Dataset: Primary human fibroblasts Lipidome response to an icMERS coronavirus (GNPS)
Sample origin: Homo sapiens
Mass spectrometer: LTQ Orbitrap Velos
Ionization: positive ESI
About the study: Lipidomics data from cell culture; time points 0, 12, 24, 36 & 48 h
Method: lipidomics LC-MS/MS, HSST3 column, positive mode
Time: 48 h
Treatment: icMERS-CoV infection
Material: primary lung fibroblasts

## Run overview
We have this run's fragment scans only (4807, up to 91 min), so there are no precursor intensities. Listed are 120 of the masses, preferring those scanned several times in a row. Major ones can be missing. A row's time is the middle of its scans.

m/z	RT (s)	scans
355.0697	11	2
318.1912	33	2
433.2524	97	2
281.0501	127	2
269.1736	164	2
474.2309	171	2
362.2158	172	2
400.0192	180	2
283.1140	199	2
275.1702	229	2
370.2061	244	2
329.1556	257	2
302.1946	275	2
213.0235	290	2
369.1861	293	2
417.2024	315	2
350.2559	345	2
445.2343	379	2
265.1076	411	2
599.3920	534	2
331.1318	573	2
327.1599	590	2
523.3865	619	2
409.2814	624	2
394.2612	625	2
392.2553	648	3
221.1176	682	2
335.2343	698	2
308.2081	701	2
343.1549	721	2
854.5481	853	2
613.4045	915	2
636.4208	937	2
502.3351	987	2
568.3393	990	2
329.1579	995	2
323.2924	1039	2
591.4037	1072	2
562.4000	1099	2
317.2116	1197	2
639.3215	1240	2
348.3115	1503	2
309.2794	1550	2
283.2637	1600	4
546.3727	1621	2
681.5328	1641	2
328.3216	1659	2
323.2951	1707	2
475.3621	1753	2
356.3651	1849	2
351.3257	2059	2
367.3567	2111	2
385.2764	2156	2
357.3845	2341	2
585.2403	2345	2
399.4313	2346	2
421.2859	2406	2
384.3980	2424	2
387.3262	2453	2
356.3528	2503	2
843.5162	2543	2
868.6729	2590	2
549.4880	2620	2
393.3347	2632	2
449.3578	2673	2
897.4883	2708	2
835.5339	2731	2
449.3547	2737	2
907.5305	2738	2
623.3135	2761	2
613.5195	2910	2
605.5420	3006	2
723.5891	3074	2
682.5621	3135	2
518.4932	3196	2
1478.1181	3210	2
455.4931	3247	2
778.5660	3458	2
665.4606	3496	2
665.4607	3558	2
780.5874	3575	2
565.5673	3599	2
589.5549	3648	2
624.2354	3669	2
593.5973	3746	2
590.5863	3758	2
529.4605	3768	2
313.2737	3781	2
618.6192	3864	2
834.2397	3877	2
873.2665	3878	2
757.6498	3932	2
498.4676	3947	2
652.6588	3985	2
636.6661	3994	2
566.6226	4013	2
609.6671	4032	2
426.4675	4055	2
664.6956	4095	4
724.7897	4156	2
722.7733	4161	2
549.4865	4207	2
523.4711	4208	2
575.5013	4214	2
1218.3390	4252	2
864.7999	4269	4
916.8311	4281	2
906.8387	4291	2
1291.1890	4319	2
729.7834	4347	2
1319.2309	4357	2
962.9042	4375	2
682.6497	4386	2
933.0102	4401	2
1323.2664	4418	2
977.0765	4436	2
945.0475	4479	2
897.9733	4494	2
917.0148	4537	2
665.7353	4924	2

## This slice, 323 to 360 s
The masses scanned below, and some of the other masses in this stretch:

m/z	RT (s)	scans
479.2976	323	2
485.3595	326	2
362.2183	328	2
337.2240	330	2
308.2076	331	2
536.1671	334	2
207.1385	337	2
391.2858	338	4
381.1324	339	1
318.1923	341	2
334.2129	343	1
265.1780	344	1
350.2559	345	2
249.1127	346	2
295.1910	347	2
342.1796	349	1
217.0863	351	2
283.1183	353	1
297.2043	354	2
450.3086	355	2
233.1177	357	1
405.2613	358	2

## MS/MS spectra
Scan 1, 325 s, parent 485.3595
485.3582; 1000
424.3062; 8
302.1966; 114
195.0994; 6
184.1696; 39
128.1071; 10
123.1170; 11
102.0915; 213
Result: [M+H]+ of C26H48N2O6, probably CC1(C)CC(OC(=O)CCC(=O)OC2CC(C)(C)N(CCO)C(C)(C)C2)CC(C)(C)N1CCO. Likely class: Piperidines.
Peaks: m/z 485.3582 precursor; m/z 302.1966 C15H28NO5+ (*OC(=O)CCC(=O)OC1CC(C)(C)N(CCO)C(C)(C)C1); m/z 184.1696 C11H22NO+ (*C1CC(C)(C)N(CCO)C(C)(C)C1); m/z 128.1071 C7H14NO+; m/z 123.1170 C9H15+; m/z 102.0915 C5H12NO+
Structure candidates for C26H48N2O6 [M+H]+, most likely first: 71% CC1(C)CC(OC(=O)CCC(=O)OC2CC(C)(C)N(CCO)C(C)(C)C2)CC(C)(C)N1CCO; 4% CCON1C(C)(C)CC(OC(=O)CCC(=O)OC2CC(C)(C)N(OCC)C(C)(C)C2)CC1(C)C; 25% other

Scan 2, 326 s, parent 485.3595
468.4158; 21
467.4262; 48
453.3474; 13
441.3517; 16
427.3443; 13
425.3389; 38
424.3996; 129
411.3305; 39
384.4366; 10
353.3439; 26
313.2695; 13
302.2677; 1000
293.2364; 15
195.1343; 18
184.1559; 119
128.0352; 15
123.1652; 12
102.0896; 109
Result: [M+H]+ of C26H48N2O6; best candidate, uncertain: CC1(C)CC(OC(=O)CCC(=O)OC2CC(C)(C)N(CCO)C(C)(C)C2)CC(C)(C)N1CCO. A better scan would help confirm this.
Peaks: m/z 302.2677 C17H36NO3+
Structure candidates for C26H48N2O6 [M+H]+, most likely first: 67% CC1(C)CC(OC(=O)CCC(=O)OC2CC(C)(C)N(CCO)C(C)(C)C2)CC(C)(C)N1CCO; 4% CCON1C(C)(C)CC(OC(=O)CCC(=O)OC2CC(C)(C)N(OCC)C(C)(C)C2)CC1(C)C; 29% other

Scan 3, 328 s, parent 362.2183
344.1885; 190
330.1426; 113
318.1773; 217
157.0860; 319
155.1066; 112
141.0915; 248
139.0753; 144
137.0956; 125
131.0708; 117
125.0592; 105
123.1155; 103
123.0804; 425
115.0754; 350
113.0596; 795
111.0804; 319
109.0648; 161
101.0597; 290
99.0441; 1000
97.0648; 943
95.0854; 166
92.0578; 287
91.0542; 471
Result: Ion C17H32NO7+, likely [M+NH4]+ of C17H28O7; structure open.
Peaks: m/z 157.0860 C8H13O3+; m/z 155.1066 C9H15O2+; m/z 141.0915 C8H13O2+; m/z 139.0753 C8H11O2+; m/z 137.0956 C9H13O+; m/z 131.0708 C6H11O3+; m/z 125.0592 C7H9O2+; m/z 123.0804 C8H11O+; m/z 115.0754 C6H11O2+; m/z 113.0596 C6H9O2+; m/z 111.0804 C7H11O+; m/z 109.0648 C7H9O+; m/z 101.0597 C5H9O2+; m/z 99.0441 C5H7O2+; m/z 97.0648 C6H9O+; m/z 95.0854 C7H11+; m/z 91.0542 C7H7+
Structure candidates for C17H28O7 [M+NH4]+, most likely first: 6% C=C(C)C(O)(C1COC(C)(C)O1)C(OC(C)=O)C1COC(C)(C)O1; 5% Monic acid A, CC(=CC(=O)O)CC1OCC(CC2OC2C(C)C(C)O)C(O)C1O; 89% other

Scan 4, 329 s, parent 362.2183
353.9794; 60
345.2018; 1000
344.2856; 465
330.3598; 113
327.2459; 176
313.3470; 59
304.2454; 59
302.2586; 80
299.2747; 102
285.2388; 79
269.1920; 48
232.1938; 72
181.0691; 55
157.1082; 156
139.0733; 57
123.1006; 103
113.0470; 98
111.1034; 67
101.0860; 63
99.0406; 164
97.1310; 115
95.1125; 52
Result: Ion formula probably C17H32NO7+. A better scan would help confirm this. Some main peaks are unassigned, so the spectrum may be mixed.

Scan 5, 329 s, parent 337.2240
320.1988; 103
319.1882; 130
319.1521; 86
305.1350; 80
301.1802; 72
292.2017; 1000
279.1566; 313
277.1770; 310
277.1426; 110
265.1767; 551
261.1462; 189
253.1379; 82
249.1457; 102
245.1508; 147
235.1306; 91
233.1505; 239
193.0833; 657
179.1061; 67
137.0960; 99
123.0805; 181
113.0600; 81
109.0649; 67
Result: Neutral losses: NH3 to 320.1988, CH3NO to 292.2017. Formula candidates: C17H29N4O3+ 0.88. If right, neutral C17H28N4O3, [M+H]+. Under C17H29N4O3+: assigned ions: 320.1988 C17H26N3O3+, 292.2017 C16H26N3O2+, 179.1061 C11H15O2+, 137.0960 C9H13O+, 123.0805 C8H11O+, 113.0600 C6H9O2+, 109.0649 C7H9O+. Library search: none.

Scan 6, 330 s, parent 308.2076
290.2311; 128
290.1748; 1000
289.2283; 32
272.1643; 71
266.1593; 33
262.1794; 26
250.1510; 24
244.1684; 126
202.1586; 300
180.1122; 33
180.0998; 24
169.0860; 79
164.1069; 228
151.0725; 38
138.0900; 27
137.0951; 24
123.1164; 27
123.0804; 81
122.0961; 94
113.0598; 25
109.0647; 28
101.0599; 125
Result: Formula candidates: C14H30NO6+ 0.31. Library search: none.

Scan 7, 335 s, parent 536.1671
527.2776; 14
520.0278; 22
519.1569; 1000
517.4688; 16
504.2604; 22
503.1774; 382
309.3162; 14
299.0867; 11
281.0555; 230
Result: Likely siloxane background ion. A better scan would help confirm this.

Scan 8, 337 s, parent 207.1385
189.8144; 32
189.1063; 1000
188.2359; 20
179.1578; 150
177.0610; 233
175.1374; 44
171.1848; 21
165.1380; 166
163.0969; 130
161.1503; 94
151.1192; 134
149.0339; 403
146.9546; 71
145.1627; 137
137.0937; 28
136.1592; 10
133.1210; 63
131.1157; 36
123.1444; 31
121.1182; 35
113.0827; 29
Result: The ion is C13H19O2+. A better scan would help confirm this. Some main peaks are unassigned, so the spectrum may be mixed.

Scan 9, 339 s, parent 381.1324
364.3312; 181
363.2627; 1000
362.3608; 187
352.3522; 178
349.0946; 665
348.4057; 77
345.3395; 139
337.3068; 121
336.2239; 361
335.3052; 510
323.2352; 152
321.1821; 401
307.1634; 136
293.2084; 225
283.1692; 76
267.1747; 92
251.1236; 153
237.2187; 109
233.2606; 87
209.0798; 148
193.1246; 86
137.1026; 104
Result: Ion formula probably C20H22NaO6+. A better scan would help confirm this.

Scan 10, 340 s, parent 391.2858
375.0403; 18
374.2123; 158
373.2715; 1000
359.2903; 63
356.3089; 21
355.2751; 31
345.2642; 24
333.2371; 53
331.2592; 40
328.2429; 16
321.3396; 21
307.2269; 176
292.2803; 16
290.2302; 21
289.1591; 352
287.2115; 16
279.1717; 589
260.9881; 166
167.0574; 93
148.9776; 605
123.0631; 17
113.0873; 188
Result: Ion formula probably C24H39O4+. Some main peaks are unassigned, so the spectrum may be mixed.

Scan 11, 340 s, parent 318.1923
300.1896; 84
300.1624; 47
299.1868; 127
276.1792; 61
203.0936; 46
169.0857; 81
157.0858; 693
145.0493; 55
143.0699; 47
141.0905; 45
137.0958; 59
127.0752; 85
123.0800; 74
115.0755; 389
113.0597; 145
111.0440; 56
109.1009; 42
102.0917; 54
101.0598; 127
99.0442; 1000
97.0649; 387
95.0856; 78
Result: Ion C15H28NO6+, likely [M+NH4]+ of C15H24O6; structure open.
Peaks: m/z 276.1792 C13H26NO5+ (C2H2O lost); m/z 169.0857 C9H13O3+; m/z 157.0858 C8H13O3+; m/z 145.0493 C6H9O4+; m/z 143.0699 C7H11O3+; m/z 141.0905 C8H13O2+; m/z 137.0958 C9H13O+; m/z 127.0752 C7H11O2+; m/z 123.0800 C8H11O+; m/z 115.0755 C6H11O2+; m/z 113.0597 C6H9O2+; m/z 111.0440 C6H7O2+; m/z 109.1009 C8H13+; m/z 101.0598 C5H9O2+; m/z 99.0442 C5H7O2+; m/z 97.0649 C6H9O+; m/z 95.0856 C7H11+

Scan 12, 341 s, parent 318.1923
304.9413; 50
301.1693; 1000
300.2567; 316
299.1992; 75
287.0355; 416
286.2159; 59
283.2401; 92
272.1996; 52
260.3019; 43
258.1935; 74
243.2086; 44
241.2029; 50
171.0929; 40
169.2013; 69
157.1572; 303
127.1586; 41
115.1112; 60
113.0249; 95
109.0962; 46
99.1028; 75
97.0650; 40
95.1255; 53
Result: The ion is C15H28NO6+. A better scan would help confirm this.

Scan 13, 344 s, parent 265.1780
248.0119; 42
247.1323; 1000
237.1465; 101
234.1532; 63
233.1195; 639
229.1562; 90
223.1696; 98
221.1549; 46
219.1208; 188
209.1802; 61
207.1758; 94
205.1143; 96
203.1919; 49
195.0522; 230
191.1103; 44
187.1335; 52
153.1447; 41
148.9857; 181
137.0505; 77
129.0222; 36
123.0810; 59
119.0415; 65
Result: Ion formula probably C16H25O3+. A better scan would help confirm this. Some main peaks are unassigned, so the spectrum may be mixed.

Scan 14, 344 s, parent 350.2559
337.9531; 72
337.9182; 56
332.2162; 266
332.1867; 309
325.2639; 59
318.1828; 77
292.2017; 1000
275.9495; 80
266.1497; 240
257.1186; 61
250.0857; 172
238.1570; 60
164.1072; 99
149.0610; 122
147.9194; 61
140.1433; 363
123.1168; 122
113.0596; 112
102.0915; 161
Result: Fragments with one fitting formula: 140.1433 C9H18N+, 123.1168 C9H15+. No confident formula. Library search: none.

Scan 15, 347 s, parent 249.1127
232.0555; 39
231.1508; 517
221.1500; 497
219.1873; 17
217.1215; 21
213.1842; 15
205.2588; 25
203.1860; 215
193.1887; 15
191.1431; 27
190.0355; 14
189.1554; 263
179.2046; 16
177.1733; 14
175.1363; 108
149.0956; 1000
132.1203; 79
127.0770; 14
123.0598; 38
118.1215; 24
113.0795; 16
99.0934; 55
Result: Ion formula probably C14H17O4+. Some main peaks are unassigned, so the spectrum may be mixed.

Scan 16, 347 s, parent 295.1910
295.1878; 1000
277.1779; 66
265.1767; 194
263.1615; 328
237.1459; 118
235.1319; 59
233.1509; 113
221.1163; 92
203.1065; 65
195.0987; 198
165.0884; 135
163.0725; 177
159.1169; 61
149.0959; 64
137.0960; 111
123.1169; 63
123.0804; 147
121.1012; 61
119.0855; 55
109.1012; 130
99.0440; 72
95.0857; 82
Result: Ion C17H27O4+, likely [M+H]+ of C17H26O4; structure open.

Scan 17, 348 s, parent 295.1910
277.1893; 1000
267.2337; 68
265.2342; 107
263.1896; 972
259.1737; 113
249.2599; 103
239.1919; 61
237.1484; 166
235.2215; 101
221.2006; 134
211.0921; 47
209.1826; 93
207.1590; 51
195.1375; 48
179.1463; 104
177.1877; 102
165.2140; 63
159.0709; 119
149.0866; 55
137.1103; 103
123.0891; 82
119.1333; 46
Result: The ion is C17H27O4+. A better scan would help confirm this. Some main peaks are unassigned, so the spectrum may be mixed.

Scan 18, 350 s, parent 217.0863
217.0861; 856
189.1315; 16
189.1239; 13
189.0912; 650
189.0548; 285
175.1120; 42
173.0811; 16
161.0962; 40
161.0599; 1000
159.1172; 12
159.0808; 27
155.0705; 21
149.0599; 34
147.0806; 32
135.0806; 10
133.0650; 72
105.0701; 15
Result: The ion is C13H13O3+.
Peaks: m/z 217.0861 precursor; m/z 189.0912 C12H13O2+ (CO lost); m/z 189.0548 C11H9O3+ (C2H4 lost); m/z 161.0962 C11H13O+ (C2O2 lost); m/z 161.0599 C10H9O2+ (C3H4O lost); m/z 133.0650 C9H9O+ (C4H4O2 lost)

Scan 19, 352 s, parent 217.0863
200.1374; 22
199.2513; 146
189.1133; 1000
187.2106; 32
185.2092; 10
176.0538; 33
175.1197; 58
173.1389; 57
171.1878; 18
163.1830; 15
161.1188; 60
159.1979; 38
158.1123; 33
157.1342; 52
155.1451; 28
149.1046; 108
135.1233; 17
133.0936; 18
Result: The ion is C13H13O3+. A better scan would help confirm this. Some main peaks are unassigned, so the spectrum may be mixed.

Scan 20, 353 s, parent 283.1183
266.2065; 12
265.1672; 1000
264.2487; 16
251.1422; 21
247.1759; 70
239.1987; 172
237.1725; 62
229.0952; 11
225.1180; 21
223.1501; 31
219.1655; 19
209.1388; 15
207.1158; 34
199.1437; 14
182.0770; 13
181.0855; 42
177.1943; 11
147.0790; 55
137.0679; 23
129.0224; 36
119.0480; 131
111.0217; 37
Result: Ion formula probably C14H19O6+. A better scan would help confirm this. Some main peaks are unassigned, so the spectrum may be mixed.

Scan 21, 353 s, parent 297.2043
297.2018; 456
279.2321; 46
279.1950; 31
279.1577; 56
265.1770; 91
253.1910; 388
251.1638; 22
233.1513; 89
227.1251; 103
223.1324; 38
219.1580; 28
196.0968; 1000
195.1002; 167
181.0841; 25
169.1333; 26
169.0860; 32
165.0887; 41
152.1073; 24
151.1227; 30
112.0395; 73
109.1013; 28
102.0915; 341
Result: Ion formula probably C17H29O4+. The call may need more than this one scan. Some main peaks are unassigned, so the spectrum may be mixed.

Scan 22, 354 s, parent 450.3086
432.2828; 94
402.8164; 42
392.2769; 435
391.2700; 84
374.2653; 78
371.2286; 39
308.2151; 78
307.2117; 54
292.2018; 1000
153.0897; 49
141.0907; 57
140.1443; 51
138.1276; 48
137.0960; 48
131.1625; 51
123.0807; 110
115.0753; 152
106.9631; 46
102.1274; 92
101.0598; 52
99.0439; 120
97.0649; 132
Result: Fragments with one fitting formula: 140.1443 C9H18N+, 102.1274 C6H16N+. No confident formula. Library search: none.

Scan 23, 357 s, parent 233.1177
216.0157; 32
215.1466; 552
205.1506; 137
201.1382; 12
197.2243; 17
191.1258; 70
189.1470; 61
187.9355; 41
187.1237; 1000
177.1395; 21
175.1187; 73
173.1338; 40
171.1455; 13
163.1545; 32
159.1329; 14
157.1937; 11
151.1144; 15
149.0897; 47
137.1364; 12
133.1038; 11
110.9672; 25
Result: The ion is C14H17O3+. A better scan would help confirm this. Some main peaks are unassigned, so the spectrum may be mixed.

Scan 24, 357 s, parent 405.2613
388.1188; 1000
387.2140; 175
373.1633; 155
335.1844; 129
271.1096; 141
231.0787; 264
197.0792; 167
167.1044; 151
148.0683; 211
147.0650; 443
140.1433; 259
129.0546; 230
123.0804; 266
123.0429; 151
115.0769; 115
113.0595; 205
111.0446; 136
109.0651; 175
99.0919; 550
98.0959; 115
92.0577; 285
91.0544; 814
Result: Fragments with one fitting formula: 140.1433 C9H18N+, 99.0919 C5H11N2+, 98.0959 C6H12N+, 91.0544 C7H7+. Often a marker: 91.0544 (benzyl or tropylium); isomers are possible. No confident formula. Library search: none.

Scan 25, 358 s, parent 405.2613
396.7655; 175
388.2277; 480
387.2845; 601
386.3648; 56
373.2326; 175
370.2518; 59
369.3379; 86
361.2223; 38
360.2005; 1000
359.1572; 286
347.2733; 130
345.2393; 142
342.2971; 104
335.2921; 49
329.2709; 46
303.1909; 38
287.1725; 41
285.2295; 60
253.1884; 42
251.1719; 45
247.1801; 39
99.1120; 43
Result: Neutral losses: CH4O to 373.2326, C2H4O2 to 345.2393. No confident formula. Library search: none.

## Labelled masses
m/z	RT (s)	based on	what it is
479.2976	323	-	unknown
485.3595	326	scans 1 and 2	likely CC1(C)CC(OC(=O)CCC(=O)OC2CC(C)(C)N(CCO)C(C)(C)C2)CC(C)(C)N1CCO, C26H48N2O6 [M+H]+, usually a lab contaminant
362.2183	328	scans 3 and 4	probably C17H28O7 [M+NH4]+
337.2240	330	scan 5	unknown
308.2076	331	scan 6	unknown
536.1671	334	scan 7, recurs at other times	probably a siloxane background ion (perhaps background, or a peak's tail)
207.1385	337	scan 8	probably C13H19O2+ (the spectrum may be mixed)
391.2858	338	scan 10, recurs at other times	tentatively C24H39O4+ (the spectrum may be mixed) (perhaps background, or a peak's tail)
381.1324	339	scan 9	tentatively C20H22NaO6+
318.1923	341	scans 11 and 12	probably C15H24O6 [M+NH4]+
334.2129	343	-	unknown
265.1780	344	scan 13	tentatively C16H25O3+ (the spectrum may be mixed)
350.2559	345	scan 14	unknown
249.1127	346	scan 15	tentatively C14H17O4+ (the spectrum may be mixed)
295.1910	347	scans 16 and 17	probably C17H26O4 [M+H]+
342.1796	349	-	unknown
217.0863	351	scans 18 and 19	C13H13O3+
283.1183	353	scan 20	tentatively C14H19O6+ (the spectrum may be mixed)
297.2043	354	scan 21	tentatively C17H29O4+ (the spectrum may be mixed)
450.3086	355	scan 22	unknown
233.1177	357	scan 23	probably C14H17O3+ (the spectrum may be mixed)
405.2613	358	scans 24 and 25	unknown